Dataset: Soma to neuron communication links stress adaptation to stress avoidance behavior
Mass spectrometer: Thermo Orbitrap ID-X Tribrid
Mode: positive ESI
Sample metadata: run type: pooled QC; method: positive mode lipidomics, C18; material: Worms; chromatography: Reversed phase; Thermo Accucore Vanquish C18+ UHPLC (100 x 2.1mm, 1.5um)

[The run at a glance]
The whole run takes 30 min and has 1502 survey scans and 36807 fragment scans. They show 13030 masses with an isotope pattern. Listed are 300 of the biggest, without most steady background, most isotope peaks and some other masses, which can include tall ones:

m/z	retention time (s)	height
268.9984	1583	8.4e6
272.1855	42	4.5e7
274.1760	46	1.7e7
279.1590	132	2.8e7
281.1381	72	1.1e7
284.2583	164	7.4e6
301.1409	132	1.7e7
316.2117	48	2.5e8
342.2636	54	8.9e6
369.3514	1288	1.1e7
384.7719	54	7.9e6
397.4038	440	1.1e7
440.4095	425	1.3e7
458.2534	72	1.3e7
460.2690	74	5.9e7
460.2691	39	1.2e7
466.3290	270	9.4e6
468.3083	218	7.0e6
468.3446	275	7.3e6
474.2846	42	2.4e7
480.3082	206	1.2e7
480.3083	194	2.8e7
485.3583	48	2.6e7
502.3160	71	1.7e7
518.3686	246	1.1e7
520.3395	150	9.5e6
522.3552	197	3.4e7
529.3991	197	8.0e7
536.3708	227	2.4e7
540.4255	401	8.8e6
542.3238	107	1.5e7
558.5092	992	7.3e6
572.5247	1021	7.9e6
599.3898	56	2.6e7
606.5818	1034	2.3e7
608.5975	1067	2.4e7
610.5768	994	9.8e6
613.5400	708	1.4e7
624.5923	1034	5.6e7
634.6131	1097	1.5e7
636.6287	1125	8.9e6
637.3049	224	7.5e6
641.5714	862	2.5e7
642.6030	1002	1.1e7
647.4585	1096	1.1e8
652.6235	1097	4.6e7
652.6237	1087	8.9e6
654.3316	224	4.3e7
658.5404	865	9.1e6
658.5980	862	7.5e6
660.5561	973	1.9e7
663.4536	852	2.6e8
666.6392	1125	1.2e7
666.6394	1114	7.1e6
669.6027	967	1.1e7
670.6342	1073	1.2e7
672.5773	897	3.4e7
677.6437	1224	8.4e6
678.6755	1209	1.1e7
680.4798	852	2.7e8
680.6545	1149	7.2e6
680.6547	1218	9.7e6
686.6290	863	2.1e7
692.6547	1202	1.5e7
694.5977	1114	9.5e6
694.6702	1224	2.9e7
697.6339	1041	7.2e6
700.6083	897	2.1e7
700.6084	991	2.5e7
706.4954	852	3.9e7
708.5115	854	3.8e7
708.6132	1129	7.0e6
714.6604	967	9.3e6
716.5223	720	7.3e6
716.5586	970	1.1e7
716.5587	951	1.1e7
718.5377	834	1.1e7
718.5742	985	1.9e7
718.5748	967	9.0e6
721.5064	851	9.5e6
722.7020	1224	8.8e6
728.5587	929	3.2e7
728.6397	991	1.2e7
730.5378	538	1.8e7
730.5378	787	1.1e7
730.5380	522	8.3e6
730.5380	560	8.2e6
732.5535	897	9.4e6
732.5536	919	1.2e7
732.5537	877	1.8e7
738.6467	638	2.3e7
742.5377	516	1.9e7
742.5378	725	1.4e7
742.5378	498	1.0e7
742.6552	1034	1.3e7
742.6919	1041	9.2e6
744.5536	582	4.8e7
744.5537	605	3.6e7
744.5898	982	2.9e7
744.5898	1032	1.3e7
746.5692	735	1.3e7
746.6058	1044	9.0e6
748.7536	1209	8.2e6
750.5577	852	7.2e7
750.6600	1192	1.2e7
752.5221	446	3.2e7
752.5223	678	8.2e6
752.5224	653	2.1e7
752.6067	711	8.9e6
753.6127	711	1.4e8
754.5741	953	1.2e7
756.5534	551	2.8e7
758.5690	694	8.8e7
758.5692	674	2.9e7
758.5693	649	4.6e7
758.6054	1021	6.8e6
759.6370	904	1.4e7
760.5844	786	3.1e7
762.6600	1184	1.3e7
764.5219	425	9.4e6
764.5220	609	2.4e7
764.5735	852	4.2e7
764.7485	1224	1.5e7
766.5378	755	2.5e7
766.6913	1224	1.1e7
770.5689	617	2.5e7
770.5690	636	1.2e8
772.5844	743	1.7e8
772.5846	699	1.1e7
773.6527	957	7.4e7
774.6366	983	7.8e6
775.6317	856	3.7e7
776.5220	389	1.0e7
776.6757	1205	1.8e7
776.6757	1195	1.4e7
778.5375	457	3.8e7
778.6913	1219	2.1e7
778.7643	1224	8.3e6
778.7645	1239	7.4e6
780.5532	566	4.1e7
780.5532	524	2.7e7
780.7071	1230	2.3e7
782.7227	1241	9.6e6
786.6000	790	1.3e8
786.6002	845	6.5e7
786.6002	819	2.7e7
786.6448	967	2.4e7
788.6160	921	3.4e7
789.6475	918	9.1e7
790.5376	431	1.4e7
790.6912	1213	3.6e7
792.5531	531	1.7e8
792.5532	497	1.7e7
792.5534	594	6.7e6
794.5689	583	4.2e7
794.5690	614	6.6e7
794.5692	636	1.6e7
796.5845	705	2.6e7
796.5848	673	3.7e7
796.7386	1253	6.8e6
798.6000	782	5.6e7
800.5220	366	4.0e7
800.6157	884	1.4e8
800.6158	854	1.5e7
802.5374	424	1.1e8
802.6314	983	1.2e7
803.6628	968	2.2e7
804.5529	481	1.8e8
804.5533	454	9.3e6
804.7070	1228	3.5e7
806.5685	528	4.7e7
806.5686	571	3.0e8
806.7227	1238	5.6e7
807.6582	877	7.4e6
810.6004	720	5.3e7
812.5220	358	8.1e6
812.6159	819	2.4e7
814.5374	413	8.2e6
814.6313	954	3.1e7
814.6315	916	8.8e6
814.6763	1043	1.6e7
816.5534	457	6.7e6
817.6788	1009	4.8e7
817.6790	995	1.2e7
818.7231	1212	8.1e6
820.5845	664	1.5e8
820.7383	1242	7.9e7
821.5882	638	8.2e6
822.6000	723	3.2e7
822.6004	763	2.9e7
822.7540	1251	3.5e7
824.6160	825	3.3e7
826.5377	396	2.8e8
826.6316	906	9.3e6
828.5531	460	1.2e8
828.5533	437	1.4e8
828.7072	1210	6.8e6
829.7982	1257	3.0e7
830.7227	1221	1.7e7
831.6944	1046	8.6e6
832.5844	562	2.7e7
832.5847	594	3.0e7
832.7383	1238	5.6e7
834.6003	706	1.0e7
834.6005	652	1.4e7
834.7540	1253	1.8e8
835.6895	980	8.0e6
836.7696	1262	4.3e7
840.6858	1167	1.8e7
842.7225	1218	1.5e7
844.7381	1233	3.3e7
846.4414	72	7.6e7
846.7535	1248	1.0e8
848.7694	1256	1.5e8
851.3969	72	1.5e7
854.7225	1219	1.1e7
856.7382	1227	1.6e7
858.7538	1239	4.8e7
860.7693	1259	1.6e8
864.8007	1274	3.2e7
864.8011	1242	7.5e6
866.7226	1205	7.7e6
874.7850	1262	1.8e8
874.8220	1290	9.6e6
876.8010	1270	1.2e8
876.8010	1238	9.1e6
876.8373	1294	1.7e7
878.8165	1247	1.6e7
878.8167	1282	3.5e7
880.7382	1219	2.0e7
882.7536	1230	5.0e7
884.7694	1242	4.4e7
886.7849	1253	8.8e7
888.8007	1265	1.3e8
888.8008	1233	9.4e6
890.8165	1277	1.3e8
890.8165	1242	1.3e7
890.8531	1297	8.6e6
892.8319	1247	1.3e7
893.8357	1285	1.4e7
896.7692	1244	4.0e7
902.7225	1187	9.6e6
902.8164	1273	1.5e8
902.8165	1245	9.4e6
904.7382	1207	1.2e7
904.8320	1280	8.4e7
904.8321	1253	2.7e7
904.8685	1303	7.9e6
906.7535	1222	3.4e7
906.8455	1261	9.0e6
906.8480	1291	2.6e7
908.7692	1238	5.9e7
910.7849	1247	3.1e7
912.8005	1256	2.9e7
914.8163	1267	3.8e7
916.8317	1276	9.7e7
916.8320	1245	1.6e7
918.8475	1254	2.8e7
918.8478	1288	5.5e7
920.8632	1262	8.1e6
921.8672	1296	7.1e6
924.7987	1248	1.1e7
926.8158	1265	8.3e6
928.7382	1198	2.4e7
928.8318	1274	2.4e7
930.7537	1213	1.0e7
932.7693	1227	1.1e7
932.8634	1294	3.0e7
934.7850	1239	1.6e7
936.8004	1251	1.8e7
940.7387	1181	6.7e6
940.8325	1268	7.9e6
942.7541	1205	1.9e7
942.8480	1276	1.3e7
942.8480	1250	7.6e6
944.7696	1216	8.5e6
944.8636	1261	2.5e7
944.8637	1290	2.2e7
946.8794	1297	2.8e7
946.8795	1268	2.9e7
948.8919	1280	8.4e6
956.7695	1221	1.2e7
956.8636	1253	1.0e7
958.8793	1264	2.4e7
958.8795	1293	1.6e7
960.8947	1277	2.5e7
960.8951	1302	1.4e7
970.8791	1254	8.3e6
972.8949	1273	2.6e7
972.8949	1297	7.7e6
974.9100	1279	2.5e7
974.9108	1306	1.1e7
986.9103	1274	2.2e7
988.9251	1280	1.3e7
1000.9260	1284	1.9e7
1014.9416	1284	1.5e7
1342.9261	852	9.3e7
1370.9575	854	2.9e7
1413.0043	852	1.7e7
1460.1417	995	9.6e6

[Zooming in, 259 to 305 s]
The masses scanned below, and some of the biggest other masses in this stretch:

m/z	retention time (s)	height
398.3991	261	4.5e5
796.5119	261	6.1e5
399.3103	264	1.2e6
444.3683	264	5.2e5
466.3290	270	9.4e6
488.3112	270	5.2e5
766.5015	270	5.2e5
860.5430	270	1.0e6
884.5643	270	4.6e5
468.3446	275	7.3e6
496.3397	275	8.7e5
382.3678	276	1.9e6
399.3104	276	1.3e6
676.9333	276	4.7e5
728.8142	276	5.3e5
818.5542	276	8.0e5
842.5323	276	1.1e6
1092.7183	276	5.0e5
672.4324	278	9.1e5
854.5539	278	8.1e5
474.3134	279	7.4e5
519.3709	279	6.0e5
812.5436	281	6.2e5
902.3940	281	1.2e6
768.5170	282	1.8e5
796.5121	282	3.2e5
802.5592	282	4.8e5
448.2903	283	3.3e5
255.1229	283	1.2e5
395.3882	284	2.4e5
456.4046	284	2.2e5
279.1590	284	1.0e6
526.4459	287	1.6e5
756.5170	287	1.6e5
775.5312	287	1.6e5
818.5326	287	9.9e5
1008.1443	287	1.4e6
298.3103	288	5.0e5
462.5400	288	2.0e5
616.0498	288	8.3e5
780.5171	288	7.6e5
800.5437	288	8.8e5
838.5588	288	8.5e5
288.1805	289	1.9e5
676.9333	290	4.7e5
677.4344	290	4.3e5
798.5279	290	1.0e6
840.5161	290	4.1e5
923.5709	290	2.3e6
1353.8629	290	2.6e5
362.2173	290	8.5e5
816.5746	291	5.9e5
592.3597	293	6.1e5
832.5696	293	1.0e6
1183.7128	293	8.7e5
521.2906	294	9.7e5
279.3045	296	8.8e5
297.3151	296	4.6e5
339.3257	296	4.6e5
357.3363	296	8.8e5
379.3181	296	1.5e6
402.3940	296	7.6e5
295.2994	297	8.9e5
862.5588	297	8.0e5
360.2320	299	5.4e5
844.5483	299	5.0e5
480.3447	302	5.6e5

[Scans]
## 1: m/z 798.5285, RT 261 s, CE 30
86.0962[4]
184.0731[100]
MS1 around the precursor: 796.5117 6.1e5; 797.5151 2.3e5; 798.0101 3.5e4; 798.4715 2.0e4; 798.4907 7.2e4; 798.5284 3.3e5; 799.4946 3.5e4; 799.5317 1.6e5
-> C43H77NO10P+; most likely C43H76NO10P as [M+H]+. No structure assigned. Confidence 0.87. Likely class: Glycerophospholipids.
Assigned peaks:
86.0962 C5H12N+
184.0731 C5H15NO4P+
Possible structures for C43H76NO10P [M+H]+ (probability):
0.15 CCCCCCCCCCCCCCC(=O)OCC(COP(=O)([O-])OCC[N+](C)(C)C)OC(=O)CCCC=CCC1C=CC(=O)C1C=CC(O)CCCCC
0.07 CCCCCCCCCCCCCCC(=O)OC(COC(=O)CCCC=CCC1C=CC(=O)C1C=CC(O)CCCCC)COP(=O)([O-])OCC[N+](C)(C)C
0.78 something else

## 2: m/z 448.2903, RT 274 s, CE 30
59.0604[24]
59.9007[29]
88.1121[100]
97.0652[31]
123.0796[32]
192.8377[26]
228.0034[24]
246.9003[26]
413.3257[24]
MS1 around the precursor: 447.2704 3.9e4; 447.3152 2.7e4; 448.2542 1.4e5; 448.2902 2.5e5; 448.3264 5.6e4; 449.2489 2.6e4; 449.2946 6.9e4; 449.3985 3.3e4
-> Fragments with one fitting formula: 88.1121 C5H14N+, 59.0604 C2H7N2+.

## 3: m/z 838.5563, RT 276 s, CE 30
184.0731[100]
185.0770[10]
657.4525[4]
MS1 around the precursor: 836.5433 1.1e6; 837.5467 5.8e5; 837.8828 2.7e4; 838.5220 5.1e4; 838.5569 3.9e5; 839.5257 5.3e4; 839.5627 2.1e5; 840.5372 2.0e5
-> The ion is C46H81NO10P+. Confidence 0.97. Likely class: Glycerophospholipids.
Assigned peaks:
184.0731 C5H15NO4P+

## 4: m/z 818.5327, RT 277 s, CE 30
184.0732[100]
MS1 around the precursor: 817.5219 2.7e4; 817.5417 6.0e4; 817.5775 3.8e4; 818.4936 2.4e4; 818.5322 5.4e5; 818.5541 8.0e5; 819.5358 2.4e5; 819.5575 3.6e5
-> Lipid PC 38:8;O (C46H76NO9P, [M+H]+); chains and positions are not fixed. Confidence 0.94.
Assigned peaks:
184.0732 C5H15NO4P+

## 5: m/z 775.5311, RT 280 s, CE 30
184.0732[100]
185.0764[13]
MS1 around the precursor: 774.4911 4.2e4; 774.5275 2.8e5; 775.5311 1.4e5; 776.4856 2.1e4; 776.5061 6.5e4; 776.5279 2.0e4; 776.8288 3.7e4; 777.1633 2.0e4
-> Tentatively the lipid PS 35:2 (C41H76NO10P, [M+H]+). The selected precursor is its M+1 isotope peak. Confidence 0.65.

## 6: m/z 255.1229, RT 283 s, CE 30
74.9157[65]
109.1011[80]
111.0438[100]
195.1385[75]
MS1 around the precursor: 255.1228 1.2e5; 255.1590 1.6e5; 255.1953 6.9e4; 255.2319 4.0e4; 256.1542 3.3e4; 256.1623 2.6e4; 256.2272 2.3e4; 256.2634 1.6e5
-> Tentative composition C13H19O5+. This ion alone may not settle the call. Confidence 0.85. The spectrum may be mixed.
Assigned peaks:
109.1011 C8H13+
111.0438 C6H7O2+

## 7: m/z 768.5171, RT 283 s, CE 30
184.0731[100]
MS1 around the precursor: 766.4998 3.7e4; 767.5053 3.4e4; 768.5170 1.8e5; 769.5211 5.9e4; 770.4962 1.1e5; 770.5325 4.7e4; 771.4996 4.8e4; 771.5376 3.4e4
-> Likely the lipid PC 34:5;O (C42H74NO9P, [M+H]+). Confidence 0.81.
Assigned peaks:
184.0731 C5H15NO4P+

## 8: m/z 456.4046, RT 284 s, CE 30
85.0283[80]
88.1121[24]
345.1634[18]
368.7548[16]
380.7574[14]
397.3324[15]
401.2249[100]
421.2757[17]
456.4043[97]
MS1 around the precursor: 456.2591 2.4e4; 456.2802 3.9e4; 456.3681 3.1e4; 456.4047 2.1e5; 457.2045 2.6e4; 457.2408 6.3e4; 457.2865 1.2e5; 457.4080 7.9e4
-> The ion is C27H54NO4+. This scan alone may not settle the call.

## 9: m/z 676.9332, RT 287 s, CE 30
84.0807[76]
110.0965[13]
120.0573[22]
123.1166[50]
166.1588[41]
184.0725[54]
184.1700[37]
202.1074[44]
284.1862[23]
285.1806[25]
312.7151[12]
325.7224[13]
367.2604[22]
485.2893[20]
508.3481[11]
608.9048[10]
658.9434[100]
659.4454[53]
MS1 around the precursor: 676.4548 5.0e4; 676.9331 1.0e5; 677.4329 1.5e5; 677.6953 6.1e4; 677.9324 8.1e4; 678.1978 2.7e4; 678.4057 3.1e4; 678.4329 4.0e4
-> Fragments with one fitting formula: 166.1588 C11H20N+, 123.1166 C9H15+, 110.0965 C7H12N+, 84.0807 C5H10N+. Possible markers: 84.0807 (lysine or pipecolate immonium). The spectrum may be mixed.

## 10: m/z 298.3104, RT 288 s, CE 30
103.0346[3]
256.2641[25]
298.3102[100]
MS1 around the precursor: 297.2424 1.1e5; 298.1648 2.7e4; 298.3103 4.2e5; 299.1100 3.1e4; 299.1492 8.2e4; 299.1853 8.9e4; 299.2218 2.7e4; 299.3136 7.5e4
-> The ion is C19H40NO+. This scan alone may not settle the call.

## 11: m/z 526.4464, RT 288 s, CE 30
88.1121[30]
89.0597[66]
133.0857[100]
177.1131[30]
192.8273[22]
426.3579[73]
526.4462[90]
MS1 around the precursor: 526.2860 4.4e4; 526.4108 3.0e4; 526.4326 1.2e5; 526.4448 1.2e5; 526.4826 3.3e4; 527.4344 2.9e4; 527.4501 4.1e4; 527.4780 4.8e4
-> Tentative composition C31H60NO5+. The call may need more than this one scan. Confidence 0.76. The spectrum may be mixed.
Assigned peaks:
88.1121 C5H14N+
426.3579 C25H48NO4+
526.4462 precursor

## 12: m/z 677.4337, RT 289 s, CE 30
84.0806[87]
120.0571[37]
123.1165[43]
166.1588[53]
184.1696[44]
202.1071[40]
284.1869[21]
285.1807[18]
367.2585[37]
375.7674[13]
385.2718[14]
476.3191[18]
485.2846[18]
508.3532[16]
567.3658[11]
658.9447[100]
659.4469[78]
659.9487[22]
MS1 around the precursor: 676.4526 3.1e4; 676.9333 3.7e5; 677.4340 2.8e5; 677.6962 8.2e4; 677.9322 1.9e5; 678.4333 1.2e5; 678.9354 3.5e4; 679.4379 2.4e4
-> Fragments with one fitting formula: 166.1588 C11H20N+, 123.1165 C9H15+, 84.0806 C5H10N+. Possible markers: 84.0806 (lysine or pipecolate immonium). The spectrum may be mixed.

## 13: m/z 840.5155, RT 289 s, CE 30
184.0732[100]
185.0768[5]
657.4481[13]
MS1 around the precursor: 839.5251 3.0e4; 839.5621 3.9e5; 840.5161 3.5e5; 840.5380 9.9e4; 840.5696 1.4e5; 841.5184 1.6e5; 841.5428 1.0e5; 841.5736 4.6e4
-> This mass peaks at the same time as that of scan 4, and together they fit one molecule, C46H76NO9P, as [M+H]+ there and [M+Na]+ here. That would make the ion C46H76NNaO9P+.

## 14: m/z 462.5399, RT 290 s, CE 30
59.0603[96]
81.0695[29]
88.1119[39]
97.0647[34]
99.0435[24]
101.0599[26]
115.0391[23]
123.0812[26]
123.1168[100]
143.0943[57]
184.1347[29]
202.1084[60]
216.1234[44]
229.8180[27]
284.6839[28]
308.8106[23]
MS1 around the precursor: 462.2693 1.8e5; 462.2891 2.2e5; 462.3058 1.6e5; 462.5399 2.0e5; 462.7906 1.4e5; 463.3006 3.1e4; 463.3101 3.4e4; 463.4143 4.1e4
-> Fragments with one fitting formula: 123.1168 C9H15+, 115.0391 C5H7O3+, 101.0599 C5H9O2+, 99.0435 C5H7O2+, 97.0647 C6H9O+, 88.1119 C5H14N+, 81.0695 C6H9+, 59.0603 C2H7N2+. The spectrum may be mixed.

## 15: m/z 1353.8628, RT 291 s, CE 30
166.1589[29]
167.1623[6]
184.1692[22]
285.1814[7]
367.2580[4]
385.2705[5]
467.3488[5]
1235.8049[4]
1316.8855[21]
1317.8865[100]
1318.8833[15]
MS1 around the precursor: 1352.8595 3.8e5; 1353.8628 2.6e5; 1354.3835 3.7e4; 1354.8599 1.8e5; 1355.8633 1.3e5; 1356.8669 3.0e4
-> Neutral losses: HCl to 1317.8865. Fragments with one fitting formula: 166.1589 C11H20N+.

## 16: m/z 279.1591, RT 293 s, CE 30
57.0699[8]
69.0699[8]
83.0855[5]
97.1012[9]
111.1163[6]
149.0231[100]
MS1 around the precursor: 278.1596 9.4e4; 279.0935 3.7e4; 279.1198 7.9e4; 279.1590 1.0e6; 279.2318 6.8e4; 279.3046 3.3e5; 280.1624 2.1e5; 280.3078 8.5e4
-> The ion is C16H23O4+. Confidence 1.00. Likely class: Benzene and substituted derivatives.
Assigned peaks:
57.0699 C4H9+
69.0699 C5H9+
83.0855 C6H11+
97.1012 C7H13+
111.1163 C8H15+
149.0231 C8H5O3+

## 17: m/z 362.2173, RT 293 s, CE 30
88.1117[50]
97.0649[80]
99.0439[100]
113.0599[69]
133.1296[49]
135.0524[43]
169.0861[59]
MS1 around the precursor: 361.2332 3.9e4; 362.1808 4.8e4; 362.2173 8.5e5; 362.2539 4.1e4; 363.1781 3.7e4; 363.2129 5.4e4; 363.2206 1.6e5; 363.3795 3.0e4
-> Tentative composition C17H32NO7+. This scan alone may not settle the call. Confidence 0.88.
Assigned peaks:
97.0649 C6H9O+
99.0439 C5H7O2+
113.0599 C6H9O2+
169.0861 C9H13O3+

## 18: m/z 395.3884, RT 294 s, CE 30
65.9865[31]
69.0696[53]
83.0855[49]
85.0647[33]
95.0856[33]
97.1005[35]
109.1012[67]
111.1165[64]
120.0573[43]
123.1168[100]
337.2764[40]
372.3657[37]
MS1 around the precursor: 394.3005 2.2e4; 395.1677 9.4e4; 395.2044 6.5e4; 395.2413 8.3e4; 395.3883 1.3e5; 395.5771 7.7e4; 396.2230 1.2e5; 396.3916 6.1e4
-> The ion is C26H51O2+. Confidence 0.98.
Assigned peaks:
69.0696 C5H9+
83.0855 C6H11+
85.0647 C5H9O+
95.0856 C7H11+
97.1005 C7H13+
109.1012 C8H13+
111.1165 C8H15+
123.1168 C9H15+

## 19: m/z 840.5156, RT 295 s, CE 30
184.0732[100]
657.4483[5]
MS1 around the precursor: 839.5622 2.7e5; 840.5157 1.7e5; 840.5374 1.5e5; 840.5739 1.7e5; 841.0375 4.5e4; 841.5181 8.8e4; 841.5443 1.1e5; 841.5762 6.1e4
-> This mass peaks at the same time as that of scan 4, and together they fit one molecule, C46H76NO9P, as [M+H]+ there and [M+Na]+ here. So this ion is probably C46H76NNaO9P+.

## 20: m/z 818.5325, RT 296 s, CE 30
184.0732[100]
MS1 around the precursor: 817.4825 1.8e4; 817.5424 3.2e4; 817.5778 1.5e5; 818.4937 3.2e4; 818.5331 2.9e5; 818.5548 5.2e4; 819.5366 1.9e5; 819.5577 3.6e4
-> Lipid PC 38:8;O (C46H76NO9P, [M+H]+); chains and positions are not fixed. Confidence 0.94.
Assigned peaks:
184.0732 C5H15NO4P+

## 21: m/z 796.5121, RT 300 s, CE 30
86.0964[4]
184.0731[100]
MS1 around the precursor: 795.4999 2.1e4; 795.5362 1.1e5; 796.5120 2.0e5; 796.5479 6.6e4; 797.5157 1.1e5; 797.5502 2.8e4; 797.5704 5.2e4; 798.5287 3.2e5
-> The ion is C43H75NO10P+. Confidence 0.98. Likely class: Glycerophospholipids.
Assigned peaks:
86.0964 C5H12N+
184.0731 C5H15NO4P+
Possible structures for C43H75NO10P [M]+ (probability):
0.06 CCCc1cc(C)c(CCCCCCCCC(=O)OCC(COP(=O)(O)OCC[N+](C)(C)C)OC(=O)CCCCCCCCc2oc(CCC)c(C)c2C)o1 (in silico)
0.05 CCCc1cc(C)c(CCCCCCCCC(=O)OC(COC(=O)CCCCCCCCc2oc(CCC)c(C)c2C)COP(=O)(O)OCC[N+](C)(C)C)o1 (in silico)
0.89 something else

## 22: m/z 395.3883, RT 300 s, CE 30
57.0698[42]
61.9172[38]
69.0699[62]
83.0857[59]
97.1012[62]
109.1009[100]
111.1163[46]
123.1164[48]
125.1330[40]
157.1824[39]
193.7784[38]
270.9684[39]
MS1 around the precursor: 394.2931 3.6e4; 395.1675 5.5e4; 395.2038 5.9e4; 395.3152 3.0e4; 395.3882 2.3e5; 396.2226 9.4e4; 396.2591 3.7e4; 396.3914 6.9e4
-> The ion is C26H51O2+. Confidence 0.98.
Assigned peaks:
57.0698 C4H9+
69.0699 C5H9+
83.0857 C6H11+
97.1012 C7H13+
109.1009 C8H13+
111.1163 C8H15+
123.1164 C9H15+
125.1330 C9H17+

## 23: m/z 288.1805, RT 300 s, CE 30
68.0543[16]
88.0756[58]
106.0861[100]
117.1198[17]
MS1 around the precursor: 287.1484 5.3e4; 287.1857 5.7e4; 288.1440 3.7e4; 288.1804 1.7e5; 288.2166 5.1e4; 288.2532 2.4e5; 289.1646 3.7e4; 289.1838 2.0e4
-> The ion is C14H26NO5+. Confidence 0.92.
Assigned peaks:
88.0756 C4H10NO+
106.0861 C4H12NO2+

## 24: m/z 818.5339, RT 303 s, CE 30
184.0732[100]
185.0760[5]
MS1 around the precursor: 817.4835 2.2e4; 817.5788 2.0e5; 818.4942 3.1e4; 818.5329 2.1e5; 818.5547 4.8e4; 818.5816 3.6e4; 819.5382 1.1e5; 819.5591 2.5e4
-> Lipid PC 38:8;O (C46H76NO9P, [M+H]+); chains and positions are not fixed. Confidence 0.94.
Assigned peaks:
184.0732 C5H15NO4P+

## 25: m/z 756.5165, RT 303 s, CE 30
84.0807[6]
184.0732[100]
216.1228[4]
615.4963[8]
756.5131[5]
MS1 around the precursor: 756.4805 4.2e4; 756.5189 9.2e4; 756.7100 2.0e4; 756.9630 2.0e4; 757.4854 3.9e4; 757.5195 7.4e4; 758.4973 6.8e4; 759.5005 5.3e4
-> The ion is C41H75NO9P+. Confidence 0.95. Likely class: Glycerophospholipids.
Assigned peaks:
84.0807 C5H10N+
184.0732 C5H15NO4P+
216.1228 C10H18NO4+
615.4963 C39H67O5+
756.5131 precursor

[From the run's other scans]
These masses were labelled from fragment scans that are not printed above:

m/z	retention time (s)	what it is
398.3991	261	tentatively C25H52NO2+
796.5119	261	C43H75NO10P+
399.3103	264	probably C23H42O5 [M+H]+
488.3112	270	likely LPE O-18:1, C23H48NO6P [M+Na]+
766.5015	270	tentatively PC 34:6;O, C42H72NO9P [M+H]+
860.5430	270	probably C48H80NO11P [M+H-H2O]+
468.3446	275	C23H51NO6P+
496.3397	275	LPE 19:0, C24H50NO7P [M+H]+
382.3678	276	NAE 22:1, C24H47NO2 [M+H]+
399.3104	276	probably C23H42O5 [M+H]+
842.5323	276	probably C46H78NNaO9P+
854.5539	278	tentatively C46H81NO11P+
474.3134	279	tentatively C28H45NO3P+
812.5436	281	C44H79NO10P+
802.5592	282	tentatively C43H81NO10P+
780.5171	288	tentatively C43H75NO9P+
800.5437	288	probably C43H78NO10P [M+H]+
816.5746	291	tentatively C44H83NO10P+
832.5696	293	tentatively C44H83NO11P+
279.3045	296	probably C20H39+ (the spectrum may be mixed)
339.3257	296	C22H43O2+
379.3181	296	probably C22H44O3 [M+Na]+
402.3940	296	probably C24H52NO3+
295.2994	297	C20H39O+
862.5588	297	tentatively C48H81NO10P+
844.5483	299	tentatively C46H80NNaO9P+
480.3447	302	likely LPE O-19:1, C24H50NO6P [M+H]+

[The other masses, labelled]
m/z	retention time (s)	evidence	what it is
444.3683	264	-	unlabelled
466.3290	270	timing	probably [M+H]+ of the molecule that gives 488.3112 (likely LPE O-18:1)
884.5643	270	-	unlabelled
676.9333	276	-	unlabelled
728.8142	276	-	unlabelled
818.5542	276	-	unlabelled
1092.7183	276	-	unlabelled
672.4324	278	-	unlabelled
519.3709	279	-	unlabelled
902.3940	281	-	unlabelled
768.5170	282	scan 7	likely PC 34:5;O, C42H74NO9P [M+H]+
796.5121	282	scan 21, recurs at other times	C43H75NO10P+ (perhaps background, or a peak's tail)
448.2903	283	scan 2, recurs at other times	unlabelled (perhaps background, or a peak's tail)
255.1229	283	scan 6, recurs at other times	tentatively C13H19O5+ (the spectrum may be mixed) (perhaps background, or a peak's tail)
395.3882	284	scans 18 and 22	C26H51O2+
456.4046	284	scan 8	probably C27H54NO4+
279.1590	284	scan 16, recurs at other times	C16H23O4+ (perhaps background, or a peak's tail)
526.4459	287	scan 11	tentatively C31H60NO5+ (the spectrum may be mixed)
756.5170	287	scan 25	C41H75NO9P+
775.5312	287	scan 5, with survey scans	probably an isotope peak of 774.5277
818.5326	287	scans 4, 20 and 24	PC 38:8;O, C46H76NO9P [M+H]+
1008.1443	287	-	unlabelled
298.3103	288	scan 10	probably C19H40NO+
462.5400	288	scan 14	unlabelled
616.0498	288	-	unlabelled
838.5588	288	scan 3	C46H81NO10P+
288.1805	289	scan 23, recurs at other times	C14H26NO5+ (perhaps background, or a peak's tail)
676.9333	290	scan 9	unlabelled
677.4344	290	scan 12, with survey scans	probably an isotope peak of 676.9333
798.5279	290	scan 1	probably C43H76NO10P [M+H]+
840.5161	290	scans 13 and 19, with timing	probably [M+Na]+ of the molecule that gives 818.5326 (PC 38:8;O)
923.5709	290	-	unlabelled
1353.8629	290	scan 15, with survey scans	probably an isotope peak of 1352.8599
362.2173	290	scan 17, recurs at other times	tentatively C17H32NO7+ (perhaps background, or a peak's tail)
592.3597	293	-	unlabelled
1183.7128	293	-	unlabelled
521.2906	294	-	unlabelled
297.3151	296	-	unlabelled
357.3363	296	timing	probably [M+H]+ of the molecule that gives 379.3181 (C22H44O3)
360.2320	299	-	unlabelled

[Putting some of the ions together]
- At 270 s, 2 masses probably come from one molecule, likely LPE O-18:1 (C23H48NO6P): 488.3112 [M+Na]+ and 466.3290 [M+H]+.
- At 287 s, 2 masses probably come from one molecule, PC 38:8;O (C46H76NO9P): 818.5326 [M+H]+ and 840.5161 [M+Na]+.
- At 296 s, 2 masses probably come from one molecule, C22H44O3: 379.3181 [M+Na]+ and 357.3363 [M+H]+.